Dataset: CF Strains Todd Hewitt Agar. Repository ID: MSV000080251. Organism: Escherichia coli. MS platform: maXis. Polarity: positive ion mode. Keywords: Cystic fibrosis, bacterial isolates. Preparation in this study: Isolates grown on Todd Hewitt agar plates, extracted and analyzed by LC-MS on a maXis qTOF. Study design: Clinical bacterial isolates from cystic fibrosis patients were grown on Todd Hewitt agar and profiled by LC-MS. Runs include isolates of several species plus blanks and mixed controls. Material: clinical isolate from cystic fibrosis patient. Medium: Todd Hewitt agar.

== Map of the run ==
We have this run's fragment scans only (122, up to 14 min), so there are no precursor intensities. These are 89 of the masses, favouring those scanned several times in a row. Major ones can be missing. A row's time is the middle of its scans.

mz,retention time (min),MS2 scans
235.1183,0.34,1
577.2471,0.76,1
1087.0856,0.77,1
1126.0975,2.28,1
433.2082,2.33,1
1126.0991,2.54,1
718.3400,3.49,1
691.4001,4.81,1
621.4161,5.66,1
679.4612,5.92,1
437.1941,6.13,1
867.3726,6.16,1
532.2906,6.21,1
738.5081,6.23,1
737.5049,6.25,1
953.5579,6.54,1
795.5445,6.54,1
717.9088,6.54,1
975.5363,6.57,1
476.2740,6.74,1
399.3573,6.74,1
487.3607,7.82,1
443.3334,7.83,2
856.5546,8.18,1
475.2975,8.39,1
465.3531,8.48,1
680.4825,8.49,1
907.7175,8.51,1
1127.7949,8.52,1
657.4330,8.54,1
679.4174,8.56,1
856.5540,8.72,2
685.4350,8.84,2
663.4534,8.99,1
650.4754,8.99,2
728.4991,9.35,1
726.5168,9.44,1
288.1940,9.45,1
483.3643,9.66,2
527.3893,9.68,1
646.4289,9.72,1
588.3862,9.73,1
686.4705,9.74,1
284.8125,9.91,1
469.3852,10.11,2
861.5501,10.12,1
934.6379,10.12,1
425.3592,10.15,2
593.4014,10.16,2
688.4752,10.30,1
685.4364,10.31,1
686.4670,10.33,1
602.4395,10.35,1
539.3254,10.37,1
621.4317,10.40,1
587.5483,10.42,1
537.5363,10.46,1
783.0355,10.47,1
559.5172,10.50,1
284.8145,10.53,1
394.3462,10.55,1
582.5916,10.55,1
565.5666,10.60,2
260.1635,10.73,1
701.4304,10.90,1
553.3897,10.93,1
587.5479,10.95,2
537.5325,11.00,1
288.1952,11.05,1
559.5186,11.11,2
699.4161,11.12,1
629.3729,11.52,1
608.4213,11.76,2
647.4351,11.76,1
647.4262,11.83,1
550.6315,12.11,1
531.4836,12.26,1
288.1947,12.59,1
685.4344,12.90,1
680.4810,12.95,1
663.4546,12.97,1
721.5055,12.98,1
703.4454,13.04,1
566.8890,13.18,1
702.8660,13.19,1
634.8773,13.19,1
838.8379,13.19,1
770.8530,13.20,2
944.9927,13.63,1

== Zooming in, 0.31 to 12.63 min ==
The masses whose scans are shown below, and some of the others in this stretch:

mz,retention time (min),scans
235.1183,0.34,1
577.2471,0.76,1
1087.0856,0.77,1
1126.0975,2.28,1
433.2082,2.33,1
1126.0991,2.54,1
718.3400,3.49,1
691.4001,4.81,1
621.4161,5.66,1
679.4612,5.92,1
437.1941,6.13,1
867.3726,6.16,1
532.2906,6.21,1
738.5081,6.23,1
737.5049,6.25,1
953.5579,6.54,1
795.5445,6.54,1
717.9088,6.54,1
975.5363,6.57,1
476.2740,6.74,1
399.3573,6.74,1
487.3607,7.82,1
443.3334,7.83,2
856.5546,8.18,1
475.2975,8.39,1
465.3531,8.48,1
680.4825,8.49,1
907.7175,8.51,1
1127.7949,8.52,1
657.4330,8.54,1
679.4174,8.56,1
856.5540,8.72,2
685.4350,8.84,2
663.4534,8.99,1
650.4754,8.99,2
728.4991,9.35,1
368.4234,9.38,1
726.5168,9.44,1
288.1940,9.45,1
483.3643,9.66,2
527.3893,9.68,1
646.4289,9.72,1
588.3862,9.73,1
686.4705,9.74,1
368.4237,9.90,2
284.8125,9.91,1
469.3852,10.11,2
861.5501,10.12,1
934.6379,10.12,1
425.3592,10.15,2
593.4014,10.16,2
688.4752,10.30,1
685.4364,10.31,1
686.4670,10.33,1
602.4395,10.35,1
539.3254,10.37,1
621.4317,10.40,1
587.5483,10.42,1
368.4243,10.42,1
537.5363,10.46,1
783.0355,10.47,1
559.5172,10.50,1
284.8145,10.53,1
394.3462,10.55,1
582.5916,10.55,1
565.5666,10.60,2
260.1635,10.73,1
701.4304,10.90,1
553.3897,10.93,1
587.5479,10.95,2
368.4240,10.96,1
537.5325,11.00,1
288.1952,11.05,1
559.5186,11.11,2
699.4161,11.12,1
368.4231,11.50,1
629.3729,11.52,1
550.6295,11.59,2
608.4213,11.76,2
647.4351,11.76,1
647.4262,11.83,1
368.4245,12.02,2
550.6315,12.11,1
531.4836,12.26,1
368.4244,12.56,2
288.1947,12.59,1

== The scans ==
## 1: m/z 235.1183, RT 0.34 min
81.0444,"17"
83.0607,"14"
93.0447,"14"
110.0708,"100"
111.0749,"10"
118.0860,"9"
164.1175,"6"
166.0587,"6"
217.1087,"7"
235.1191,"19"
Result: Level 3: C11H14N4O2 | [M+H]+ | Cyclo(his-pro) or isomer | O=C1NC(Cc2cnc[nH]2)C(=O)N2CCCC12.
Peak assignments:
81.0444 C4H5N2+
83.0607 C4H7N2+
93.0447 C5H5N2+
110.0708 C5H8N3+
217.1087 C11H13N4O+ (loss of H2O)
235.1191 precursor

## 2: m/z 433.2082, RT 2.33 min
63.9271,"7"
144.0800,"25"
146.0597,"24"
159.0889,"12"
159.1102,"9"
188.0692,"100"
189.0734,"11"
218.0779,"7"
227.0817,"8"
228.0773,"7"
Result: Likely formula C21H28N4O6 ([M+H]+, ion C21H29N4O6+).
Peak assignments:
144.0800 C10H10N+
146.0597 C9H8NO+
188.0692 C11H10NO2+
227.0817 C13H11N2O2+
Structure candidates for C21H28N4O6 [M+H]+, most likely first:
7% CC(C)(C)OC(=O)NC(CCC(=O)NC(Cc1c[nH]c2ccccc12)C(=O)O)C(N)=O
4% CCCCOC(=O)NC(CCC(=O)NC(Cc1c[nH]c2ccccc12)C(=O)O)C(N)=O
89% something else

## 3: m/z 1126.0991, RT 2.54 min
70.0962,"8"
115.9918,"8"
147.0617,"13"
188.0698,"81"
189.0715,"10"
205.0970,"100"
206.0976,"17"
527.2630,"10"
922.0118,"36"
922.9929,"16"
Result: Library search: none. No confident formula.

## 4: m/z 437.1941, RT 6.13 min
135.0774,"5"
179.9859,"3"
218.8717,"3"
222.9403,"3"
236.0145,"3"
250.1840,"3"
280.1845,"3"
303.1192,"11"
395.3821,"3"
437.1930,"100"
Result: Ion formula C24H30NaO6+; adduct and structure open. Another ion of the same compound would help confirm this.

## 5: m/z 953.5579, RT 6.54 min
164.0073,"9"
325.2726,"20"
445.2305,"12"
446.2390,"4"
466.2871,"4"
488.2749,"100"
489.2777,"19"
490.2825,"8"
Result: Probably LPE 17:1, C22H44NO7P, as [2M+Na]+. Another ion of the same compound would help confirm this.
Peak assignments:
164.0073 C2H8NNaO4P+

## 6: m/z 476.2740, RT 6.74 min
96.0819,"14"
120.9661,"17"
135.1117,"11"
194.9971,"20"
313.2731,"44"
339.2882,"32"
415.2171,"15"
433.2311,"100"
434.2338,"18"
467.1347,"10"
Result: A weak lead: LPE 16:0, C21H44NO7P, [M+Na]+.
Peak assignments:
313.2731 C19H37O3+
339.2882 C19H40NaO3+
415.2171 C19H37NaO6P+ (loss of C2H7NO)
433.2311 C19H39NaO7P+ (loss of C2H5N)

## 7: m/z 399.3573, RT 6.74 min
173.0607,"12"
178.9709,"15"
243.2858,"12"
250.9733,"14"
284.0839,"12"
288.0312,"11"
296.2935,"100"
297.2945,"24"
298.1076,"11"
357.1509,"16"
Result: Likely formula C23H46N2O3 ([M+H]+, ion C23H47N2O3+). Some main peaks are unassigned, so the spectrum may be mixed.

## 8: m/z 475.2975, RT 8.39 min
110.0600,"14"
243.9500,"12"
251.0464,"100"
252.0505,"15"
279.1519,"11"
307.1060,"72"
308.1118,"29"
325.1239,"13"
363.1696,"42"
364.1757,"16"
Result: Likely formula C28H43O4P ([M+H]+, ion C28H44O4P+). This scan alone may not settle the call.
Peak assignments:
307.1060 C16H20O4P+
363.1696 C20H28O4P+
Structure candidates for C28H43O4P [M+H]+, most likely first:
17% bis(4-tert-butylphenyl) 2-ethylhexyl phosphate, CCCCC(CC)COP(=O)(Oc1ccc(C(C)(C)C)cc1)Oc1ccc(C(C)(C)C)cc1
15% CC(C)(C)CC(C)(C)c1ccc(OP(=O)(O)Oc2ccc(C(C)(C)CC(C)(C)C)cc2)cc1
4% bis(2,4-ditert-butylphenyl) hydrogen phosphate, CC(C)(C)c1ccc(OP(=O)(O)Oc2ccc(C(C)(C)C)cc2C(C)(C)C)c(C(C)(C)C)c1
4% 2-hexyldecyl diphenyl phosphate, CCCCCCCCC(CCCCCC)COP(=O)(Oc1ccccc1)Oc1ccccc1
60% something else

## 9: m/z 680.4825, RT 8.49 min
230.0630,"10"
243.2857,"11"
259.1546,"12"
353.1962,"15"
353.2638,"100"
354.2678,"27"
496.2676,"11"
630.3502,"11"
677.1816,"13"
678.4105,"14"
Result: Tentative composition C42H67NO4P+. This scan alone may not settle the call.

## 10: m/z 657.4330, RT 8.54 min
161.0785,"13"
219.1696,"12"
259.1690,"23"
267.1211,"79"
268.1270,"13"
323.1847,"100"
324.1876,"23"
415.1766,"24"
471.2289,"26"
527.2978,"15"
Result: [M+H]+ of C39H60O8; best candidate, uncertain: CC(C)(C)c1cc(CCC(=O)OCC(CO)(CO)COC(=O)CCc2cc(C(C)(C)C)c(O)c(C(C)(C)C)c2)cc(C(C)(C)C)c1O.
Peak assignments:
259.1690 C17H23O2+
267.1211 C14H19O5+
323.1847 C18H27O5+
415.1766 C23H27O7+
527.2978 C31H43O7+
Structure candidates for C39H60O8 [M+H]+, most likely first:
60% CC(C)(C)c1cc(CCC(=O)OCC(CO)(CO)COC(=O)CCc2cc(C(C)(C)C)c(O)c(C(C)(C)C)c2)cc(C(C)(C)C)c1O
7% CC(C)(C)c1cc(CCC(=O)OCC(C)(COC(=O)CCc2cc(C(C)(C)C)c(O)c(C(C)(C)C)c2)C(O)O)cc(C(C)(C)C)c1O
33% something else

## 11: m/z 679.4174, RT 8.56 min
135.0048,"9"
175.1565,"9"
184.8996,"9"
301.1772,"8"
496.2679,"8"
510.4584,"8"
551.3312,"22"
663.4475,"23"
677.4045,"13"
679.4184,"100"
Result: Elutes with scan 10, and together they fit one molecule, C39H60O8, as [M+H]+ there and [M+Na]+ here. That would make the ion C39H60NaO8+.

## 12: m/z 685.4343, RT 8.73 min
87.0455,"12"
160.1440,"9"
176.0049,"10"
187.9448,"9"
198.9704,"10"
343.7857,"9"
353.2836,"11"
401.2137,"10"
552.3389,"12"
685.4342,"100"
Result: Ion formula C42H63NaO4P+; adduct and structure open. Another ion of the same compound would help confirm this.

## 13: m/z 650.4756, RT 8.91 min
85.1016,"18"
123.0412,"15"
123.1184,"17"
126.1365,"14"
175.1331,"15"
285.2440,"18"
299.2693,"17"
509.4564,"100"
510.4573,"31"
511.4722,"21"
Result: PE 29:0, C34H68NO8P, [M+H]+; phosphatidylethanolamine by its class-specific fragments.
Peak assignments:
85.1016 C6H13+
175.1331 C9H19O3+
509.4564 C32H61O4+
511.4722 C32H63O4+

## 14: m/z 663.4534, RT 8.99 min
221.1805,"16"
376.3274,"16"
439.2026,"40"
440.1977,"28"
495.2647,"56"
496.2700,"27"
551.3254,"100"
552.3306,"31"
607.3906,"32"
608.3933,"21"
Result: [M+H]+ of C42H63O4P; a weak lead is Tris(2,4-di-tert-butylphenyl)phosphate, CC(C)(C)c1ccc(OP(=O)(Oc2ccc(C(C)(C)C)cc2C(C)(C)C)Oc2ccc(C(C)(C)C)cc2C(C)(C)C)c(C(C)(C)C)c1 or something close to it.
Peak assignments:
439.2026 C26H32O4P+
495.2647 C30H40O4P+
551.3254 C34H48O4P+
607.3906 C38H56O4P+ (loss of C4H8)
Structure candidates for C42H63O4P [M+H]+, most likely first:
45% Tris(2,4-di-tert-butylphenyl)phosphate, CC(C)(C)c1ccc(OP(=O)(Oc2ccc(C(C)(C)C)cc2C(C)(C)C)Oc2ccc(C(C)(C)C)cc2C(C)(C)C)c(C(C)(C)C)c1
5% tris(2,6-ditert-butylphenyl) phosphate, CC(C)(C)c1cccc(C(C)(C)C)c1OP(=O)(Oc1c(C(C)(C)C)cccc1C(C)(C)C)Oc1c(C(C)(C)C)cccc1C(C)(C)C
4% tris(2,5-ditert-butylphenyl) phosphate, CC(C)(C)c1ccc(C(C)(C)C)c(OP(=O)(Oc2cc(C(C)(C)C)ccc2C(C)(C)C)Oc2cc(C(C)(C)C)ccc2C(C)(C)C)c1
46% something else

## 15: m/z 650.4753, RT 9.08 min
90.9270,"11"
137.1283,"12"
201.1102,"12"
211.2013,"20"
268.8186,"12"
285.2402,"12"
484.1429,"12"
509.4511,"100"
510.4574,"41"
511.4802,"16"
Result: Level 3: PE 29:0 | C34H68NO8P | [M+H]+.
Peak assignments:
201.1102 C10H17O4+
285.2402 C17H33O3+
509.4511 C32H61O4+

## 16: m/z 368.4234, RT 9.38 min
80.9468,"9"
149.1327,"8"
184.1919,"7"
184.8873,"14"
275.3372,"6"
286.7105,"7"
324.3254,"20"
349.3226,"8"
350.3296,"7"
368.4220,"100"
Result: Tentative composition C25H54N+. This scan alone may not settle the call.

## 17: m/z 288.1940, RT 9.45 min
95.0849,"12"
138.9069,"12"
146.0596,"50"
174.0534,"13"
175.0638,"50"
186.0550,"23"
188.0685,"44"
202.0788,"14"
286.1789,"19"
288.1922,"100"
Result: Tentative composition C18H26NO2+.

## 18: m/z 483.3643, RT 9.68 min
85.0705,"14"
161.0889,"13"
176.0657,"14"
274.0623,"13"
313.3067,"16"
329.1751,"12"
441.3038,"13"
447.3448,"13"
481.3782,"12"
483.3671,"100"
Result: Tentative composition C26H52NaO6+. Another ion of the same compound would help confirm this. Some main peaks are unassigned, so the spectrum may be mixed.

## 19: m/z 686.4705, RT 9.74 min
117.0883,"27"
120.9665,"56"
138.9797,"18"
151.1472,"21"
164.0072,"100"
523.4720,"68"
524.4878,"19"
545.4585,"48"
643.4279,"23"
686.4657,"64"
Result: A weak lead: PE 30:0, C35H70NO8P, [M+Na]+.
Peak assignments:
138.9797 C2H4O5P+
151.1472 C11H19+
164.0072 C2H8NNaO4P+
643.4279 C33H65NaO8P+ (loss of C2H5N)
686.4657 precursor

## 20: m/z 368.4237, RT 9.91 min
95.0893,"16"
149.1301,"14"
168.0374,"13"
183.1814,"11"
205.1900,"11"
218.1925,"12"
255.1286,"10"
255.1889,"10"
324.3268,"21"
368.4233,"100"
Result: Tentative composition C25H54N+. This scan alone may not settle the call. Some main peaks are unassigned, so the spectrum may be mixed.

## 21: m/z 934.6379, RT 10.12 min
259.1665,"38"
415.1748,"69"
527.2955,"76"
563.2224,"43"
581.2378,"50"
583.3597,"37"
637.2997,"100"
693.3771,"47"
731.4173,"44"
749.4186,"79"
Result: Tentative composition C56H88NO10+. Another ion of the same compound would help confirm this.
Peak assignments:
259.1665 C17H23O2+
415.1748 C23H27O7+
527.2955 C31H43O7+
581.2378 C32H37O10+
583.3597 C35H51O7+
637.2997 C36H45O10+
749.4186 C44H61O10+

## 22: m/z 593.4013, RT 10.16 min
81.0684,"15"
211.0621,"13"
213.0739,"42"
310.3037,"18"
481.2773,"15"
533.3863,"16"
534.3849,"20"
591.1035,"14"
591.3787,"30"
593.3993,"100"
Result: Tentative composition C32H58NaO8+. This scan alone may not settle the call.

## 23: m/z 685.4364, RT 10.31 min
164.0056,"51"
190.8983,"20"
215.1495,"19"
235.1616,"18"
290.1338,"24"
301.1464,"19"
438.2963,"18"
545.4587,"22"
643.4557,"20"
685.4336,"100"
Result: Ion formula C42H63NaO4P+; adduct and structure open. Another ion of the same compound would help confirm this. Some main peaks are unassigned, so the spectrum may be mixed.

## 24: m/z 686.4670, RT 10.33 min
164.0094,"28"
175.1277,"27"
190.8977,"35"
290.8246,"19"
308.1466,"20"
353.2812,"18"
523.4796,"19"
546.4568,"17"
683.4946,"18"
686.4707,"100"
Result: Tentative composition C35H70NNaO8P+. Another ion of the same compound would help confirm this.

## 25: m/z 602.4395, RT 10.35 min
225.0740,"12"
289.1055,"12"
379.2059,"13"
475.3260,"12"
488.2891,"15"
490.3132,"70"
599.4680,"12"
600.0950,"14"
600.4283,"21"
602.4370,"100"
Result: Tentative composition C34H61NNaO6+. This scan alone may not settle the call.

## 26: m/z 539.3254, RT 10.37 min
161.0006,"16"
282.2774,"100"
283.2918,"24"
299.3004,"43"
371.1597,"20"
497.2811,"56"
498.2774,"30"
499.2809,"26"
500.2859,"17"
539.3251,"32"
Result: Ion formula C31H49NaO4P+; adduct and structure open. Another ion of the same compound would help confirm this. Some main peaks are unassigned, so the spectrum may be mixed.

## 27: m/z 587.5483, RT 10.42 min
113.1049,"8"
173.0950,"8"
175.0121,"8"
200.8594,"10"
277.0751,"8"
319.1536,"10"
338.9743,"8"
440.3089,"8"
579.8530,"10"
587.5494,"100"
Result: Tentative composition C36H72N2NaO2+. Another ion of the same compound would help confirm this.

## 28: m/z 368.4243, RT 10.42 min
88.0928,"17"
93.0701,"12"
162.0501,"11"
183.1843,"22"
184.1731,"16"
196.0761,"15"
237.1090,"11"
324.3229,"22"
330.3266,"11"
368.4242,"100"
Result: Tentative composition C25H54N+. Some main peaks are unassigned, so the spectrum may be mixed.

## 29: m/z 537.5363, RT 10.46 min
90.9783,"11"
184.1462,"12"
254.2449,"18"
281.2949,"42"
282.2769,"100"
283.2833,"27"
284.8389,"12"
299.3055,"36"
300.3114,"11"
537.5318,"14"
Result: Tentative composition C34H69N2O2+. This scan alone may not settle the call.
Peak assignments:
254.2449 C16H32NO+
281.2949 C18H37N2+
282.2769 C18H36NO+
299.3055 C18H39N2O+
537.5318 precursor
Structure candidates for C34H68N2O2 [M+H]+, most likely first:
15% N-[2-(hexadecanoylamino)ethyl]hexadecanamide, CCCCCCCCCCCCCCCC(=O)NCCNC(=O)CCCCCCCCCCCCCCC
85% something else

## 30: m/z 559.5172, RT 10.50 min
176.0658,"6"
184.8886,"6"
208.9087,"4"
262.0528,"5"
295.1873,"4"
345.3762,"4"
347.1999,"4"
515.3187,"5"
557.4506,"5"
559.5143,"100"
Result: Tentative composition C34H68N2NaO2+. Another ion of the same compound would help confirm this.

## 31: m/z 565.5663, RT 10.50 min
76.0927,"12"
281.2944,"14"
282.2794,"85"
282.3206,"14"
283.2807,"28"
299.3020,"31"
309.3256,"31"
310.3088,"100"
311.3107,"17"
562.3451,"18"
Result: Tentative composition C36H73N2O2+.
Peak assignments:
281.2944 C18H37N2+
282.2794 C18H36NO+
309.3256 C20H41N2+
310.3088 C20H40NO+
Structure candidates for C36H72N2O2 [M+H]+, most likely first:
32% N-[2-(hexadecanoylamino)ethyl]octadecanamide, CCCCCCCCCCCCCCCCCC(=O)NCCNC(=O)CCCCCCCCCCCCCCC
7% N-[4-(hexadecanoylamino)butyl]hexadecanamide, CCCCCCCCCCCCCCCC(=O)NCCCCNC(=O)CCCCCCCCCCCCCCC
61% something else

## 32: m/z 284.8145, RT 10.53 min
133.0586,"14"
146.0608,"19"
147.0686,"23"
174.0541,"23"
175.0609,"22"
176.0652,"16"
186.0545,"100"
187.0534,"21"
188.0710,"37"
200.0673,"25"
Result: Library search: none. No confident formula.

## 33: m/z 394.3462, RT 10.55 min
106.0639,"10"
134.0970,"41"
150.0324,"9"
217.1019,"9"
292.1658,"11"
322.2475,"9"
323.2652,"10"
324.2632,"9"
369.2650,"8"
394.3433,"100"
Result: Tentative composition C28H44N+.

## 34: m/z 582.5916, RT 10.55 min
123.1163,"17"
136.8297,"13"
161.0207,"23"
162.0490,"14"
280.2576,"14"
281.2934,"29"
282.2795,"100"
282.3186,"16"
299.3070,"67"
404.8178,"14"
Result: Ion formula C36H76N3O2+; adduct and structure open. Another ion of the same compound would help confirm this.

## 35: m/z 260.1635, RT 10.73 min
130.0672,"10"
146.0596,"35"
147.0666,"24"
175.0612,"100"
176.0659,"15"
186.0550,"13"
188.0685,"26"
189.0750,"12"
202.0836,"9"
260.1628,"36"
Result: [M+H]+ of C16H21NO2; a weak lead is 2-heptyl-3-hydroxy-4(1H)-Quinolone, CCCCCCCc1nc2ccccc2c(O)c1O or something close to it. This scan alone may not settle the call.
Peak assignments:
146.0596 C9H8NO+
188.0685 C11H10NO2+ (loss of C5H12)
260.1628 precursor
Structure candidates for C16H21NO2 [M+H]+, most likely first:
35% 2-heptyl-3-hydroxy-4(1H)-Quinolone, CCCCCCCc1nc2ccccc2c(O)c1O
65% something else

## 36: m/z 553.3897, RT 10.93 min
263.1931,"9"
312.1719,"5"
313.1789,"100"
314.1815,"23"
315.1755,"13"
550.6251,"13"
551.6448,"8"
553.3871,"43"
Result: Tentative composition C30H58NaO5S+.
Peak assignments:
313.1789 C15H30NaO3S+
553.3871 precursor
Structure candidates for C30H58O5S [M+Na]+, most likely first:
37% Didodecyl 3,3'-sulphinylbispropionate, CCCCCCCCCCCCOC(=O)CC[S+]([O-])CCC(=O)OCCCCCCCCCCCC
63% something else

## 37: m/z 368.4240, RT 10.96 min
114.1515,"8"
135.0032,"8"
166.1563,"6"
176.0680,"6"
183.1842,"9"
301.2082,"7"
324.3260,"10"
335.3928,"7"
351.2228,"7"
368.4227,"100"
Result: Tentative composition C25H54N+. This scan alone may not settle the call.

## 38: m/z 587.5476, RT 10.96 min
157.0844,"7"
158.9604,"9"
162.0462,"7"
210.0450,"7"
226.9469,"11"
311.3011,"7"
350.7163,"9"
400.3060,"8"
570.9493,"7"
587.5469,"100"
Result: Tentative composition C36H72N2NaO2+. Another ion of the same compound would help confirm this.

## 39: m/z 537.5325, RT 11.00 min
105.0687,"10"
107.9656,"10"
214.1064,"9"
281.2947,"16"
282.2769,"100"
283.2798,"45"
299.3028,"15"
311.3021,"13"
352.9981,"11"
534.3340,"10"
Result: Tentative composition C34H69N2O2+. This scan alone may not settle the call.
Peak assignments:
105.0687 C8H9+
281.2947 C18H37N2+
282.2769 C18H36NO+
299.3028 C18H39N2O+
311.3021 C19H39N2O+
Structure candidates for C34H68N2O2 [M+H]+, most likely first:
15% N-[2-(hexadecanoylamino)ethyl]hexadecanamide, CCCCCCCCCCCCCCCC(=O)NCCNC(=O)CCCCCCCCCCCCCCC
85% something else

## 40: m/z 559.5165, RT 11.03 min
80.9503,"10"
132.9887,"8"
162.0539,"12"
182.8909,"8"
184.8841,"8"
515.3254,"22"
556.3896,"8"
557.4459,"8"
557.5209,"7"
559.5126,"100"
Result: Tentative composition C34H68N2NaO2+. Another ion of the same compound would help confirm this.

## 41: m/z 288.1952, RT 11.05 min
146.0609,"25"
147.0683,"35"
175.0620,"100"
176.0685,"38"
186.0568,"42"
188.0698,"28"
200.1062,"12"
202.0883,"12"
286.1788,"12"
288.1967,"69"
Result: Ion formula C18H26NO2+; adduct and structure open.
Peak assignments:
146.0609 C9H8NO+
188.0698 C11H10NO2+
200.1062 C13H14NO+ (loss of C5H12O)
288.1967 precursor

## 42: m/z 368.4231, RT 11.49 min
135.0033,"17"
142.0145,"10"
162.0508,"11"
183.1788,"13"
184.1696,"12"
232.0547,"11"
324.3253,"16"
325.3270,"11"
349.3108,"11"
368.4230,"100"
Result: Tentative composition C25H54N+. This scan alone may not settle the call. Some main peaks are unassigned, so the spectrum may be mixed.

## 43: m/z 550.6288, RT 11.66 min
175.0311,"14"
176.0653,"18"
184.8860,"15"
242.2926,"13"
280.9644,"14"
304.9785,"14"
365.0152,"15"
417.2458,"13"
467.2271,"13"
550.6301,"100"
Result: Tentative composition C38H80N+. Some main peaks are unassigned, so the spectrum may be mixed.

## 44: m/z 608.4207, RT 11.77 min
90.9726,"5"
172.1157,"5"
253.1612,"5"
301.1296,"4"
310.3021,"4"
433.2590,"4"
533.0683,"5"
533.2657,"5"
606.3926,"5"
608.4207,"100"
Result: Tentative composition C38H55N3NaO2+. Another ion of the same compound would help confirm this.

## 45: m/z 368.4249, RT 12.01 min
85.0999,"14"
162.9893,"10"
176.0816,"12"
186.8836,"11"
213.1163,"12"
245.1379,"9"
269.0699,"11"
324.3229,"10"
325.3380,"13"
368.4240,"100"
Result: Tentative composition C25H54N+.

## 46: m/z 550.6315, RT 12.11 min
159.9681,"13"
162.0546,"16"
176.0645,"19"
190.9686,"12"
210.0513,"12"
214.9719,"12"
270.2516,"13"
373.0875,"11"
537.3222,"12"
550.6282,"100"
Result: Tentative composition C38H80N+. This scan alone may not settle the call. Some main peaks are unassigned, so the spectrum may be mixed.

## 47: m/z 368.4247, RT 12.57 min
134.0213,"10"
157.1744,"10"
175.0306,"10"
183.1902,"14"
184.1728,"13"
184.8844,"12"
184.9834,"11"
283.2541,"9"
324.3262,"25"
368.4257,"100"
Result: Tentative composition C25H54N+. This scan alone may not settle the call.

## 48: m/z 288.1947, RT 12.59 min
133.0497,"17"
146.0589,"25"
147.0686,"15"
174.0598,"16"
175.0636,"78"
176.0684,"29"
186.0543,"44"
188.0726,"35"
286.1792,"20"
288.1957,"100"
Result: Ion formula C18H26NO2+; adduct and structure open. This scan alone may not settle the call.

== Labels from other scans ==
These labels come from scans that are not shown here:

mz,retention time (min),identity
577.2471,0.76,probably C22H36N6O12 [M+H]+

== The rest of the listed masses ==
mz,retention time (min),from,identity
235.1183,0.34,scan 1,"tentatively Cyclo(his-pro) or an isomer, C11H14N4O2 [M+H]+"
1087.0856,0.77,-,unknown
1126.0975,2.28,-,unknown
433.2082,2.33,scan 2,probably C21H28N4O6 [M+H]+
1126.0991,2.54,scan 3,unknown
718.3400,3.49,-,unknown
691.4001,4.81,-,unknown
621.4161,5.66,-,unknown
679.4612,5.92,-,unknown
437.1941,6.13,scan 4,probably C24H30NaO6+
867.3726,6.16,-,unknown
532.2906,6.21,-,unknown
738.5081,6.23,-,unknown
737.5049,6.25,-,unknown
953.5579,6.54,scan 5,"likely LPE 17:1, C22H44NO7P [2M+Na]+"
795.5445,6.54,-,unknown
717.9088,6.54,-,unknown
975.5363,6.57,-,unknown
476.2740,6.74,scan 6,"tentatively LPE 16:0, C21H44NO7P [M+Na]+"
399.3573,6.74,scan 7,probably C23H46N2O3 [M+H]+ (the spectrum may be mixed)
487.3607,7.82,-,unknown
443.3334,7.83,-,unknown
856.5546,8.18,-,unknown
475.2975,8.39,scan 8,probably C28H43O4P [M+H]+
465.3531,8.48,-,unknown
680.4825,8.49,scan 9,tentatively C42H67NO4P+
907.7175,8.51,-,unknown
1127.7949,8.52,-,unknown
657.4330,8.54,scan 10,"tentatively CC(C)(C)c1cc(CCC(=O)OCC(CO)(CO)COC(=O)CCc2cc(C(C)(C)C)c(O)c(C(C)(C)C)c2)cc(C(C)(C)C)c1O, C39H60O8 [M+H]+, usually a lab contaminant"
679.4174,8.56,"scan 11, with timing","probably [M+Na]+ of the molecule that gives 657.4330 (C39H60O8), usually a lab contaminant"
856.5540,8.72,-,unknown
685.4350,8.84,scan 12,probably C42H63NaO4P+
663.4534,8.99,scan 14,"tentatively Tris(2,4-di-tert-butylphenyl)phosphate or an isomer, C42H63O4P [M+H]+, usually a lab contaminant"
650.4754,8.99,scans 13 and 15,"PE 29:0, C34H68NO8P [M+H]+"
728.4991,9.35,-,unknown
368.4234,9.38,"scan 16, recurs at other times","tentatively C25H54N+ (perhaps background, or a peak's tail)"
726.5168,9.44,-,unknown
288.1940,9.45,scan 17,tentatively C18H26NO2+
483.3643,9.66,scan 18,tentatively C26H52NaO6+ (the spectrum may be mixed)
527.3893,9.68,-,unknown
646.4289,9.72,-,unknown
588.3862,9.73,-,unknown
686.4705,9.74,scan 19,"tentatively PE 30:0, C35H70NO8P [M+Na]+"
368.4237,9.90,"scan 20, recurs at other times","tentatively C25H54N+ (the spectrum may be mixed) (perhaps background, or a peak's tail)"
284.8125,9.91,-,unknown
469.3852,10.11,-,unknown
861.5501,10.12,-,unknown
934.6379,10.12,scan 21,tentatively C56H88NO10+
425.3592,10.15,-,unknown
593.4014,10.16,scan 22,tentatively C32H58NaO8+
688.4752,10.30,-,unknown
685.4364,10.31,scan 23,probably C42H63NaO4P+ (the spectrum may be mixed)
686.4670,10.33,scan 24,tentatively C35H70NNaO8P+
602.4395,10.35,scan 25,tentatively C34H61NNaO6+
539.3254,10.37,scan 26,probably C31H49NaO4P+ (the spectrum may be mixed)
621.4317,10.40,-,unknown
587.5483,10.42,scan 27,tentatively C36H72N2NaO2+
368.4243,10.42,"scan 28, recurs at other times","tentatively C25H54N+ (the spectrum may be mixed) (perhaps background, or a peak's tail)"
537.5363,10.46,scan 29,tentatively C34H69N2O2+
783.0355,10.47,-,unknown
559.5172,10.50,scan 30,tentatively C34H68N2NaO2+
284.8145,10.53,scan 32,unknown
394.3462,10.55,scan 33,tentatively C28H44N+
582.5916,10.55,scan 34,probably C36H76N3O2+
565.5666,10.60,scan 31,tentatively C36H73N2O2+
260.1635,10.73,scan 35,"tentatively 2-heptyl-3-hydroxy-4(1H)-Quinolone or an isomer, C16H21NO2 [M+H]+"
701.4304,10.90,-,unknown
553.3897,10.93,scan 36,tentatively C30H58NaO5S+
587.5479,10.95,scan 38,tentatively C36H72N2NaO2+
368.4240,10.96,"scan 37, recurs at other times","tentatively C25H54N+ (perhaps background, or a peak's tail)"
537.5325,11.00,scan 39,tentatively C34H69N2O2+
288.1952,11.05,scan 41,C18H26NO2+
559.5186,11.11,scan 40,tentatively C34H68N2NaO2+
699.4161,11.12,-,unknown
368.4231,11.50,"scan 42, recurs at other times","tentatively C25H54N+ (the spectrum may be mixed) (perhaps background, or a peak's tail)"
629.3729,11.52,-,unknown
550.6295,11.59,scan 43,tentatively C38H80N+ (the spectrum may be mixed)
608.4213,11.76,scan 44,tentatively C38H55N3NaO2+
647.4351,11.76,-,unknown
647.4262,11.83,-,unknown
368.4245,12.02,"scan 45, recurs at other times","tentatively C25H54N+ (perhaps background, or a peak's tail)"
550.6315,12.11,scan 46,tentatively C38H80N+ (the spectrum may be mixed)
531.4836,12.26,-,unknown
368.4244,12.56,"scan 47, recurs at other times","tentatively C25H54N+ (perhaps background, or a peak's tail)"
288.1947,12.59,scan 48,probably C18H26NO2+

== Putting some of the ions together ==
- At 8.54 min, 2 masses probably come from one molecule, tentatively CC(C)(C)c1cc(CCC(=O)OCC(CO)(CO)COC(=O)CCc2cc(C(C)(C)C)c(O)c(C(C)(C)C)c2)cc(C(C)(C)C)c1O (C39H60O8), usually a lab contaminant: 657.4330 [M+H]+ and 679.4174 [M+Na]+.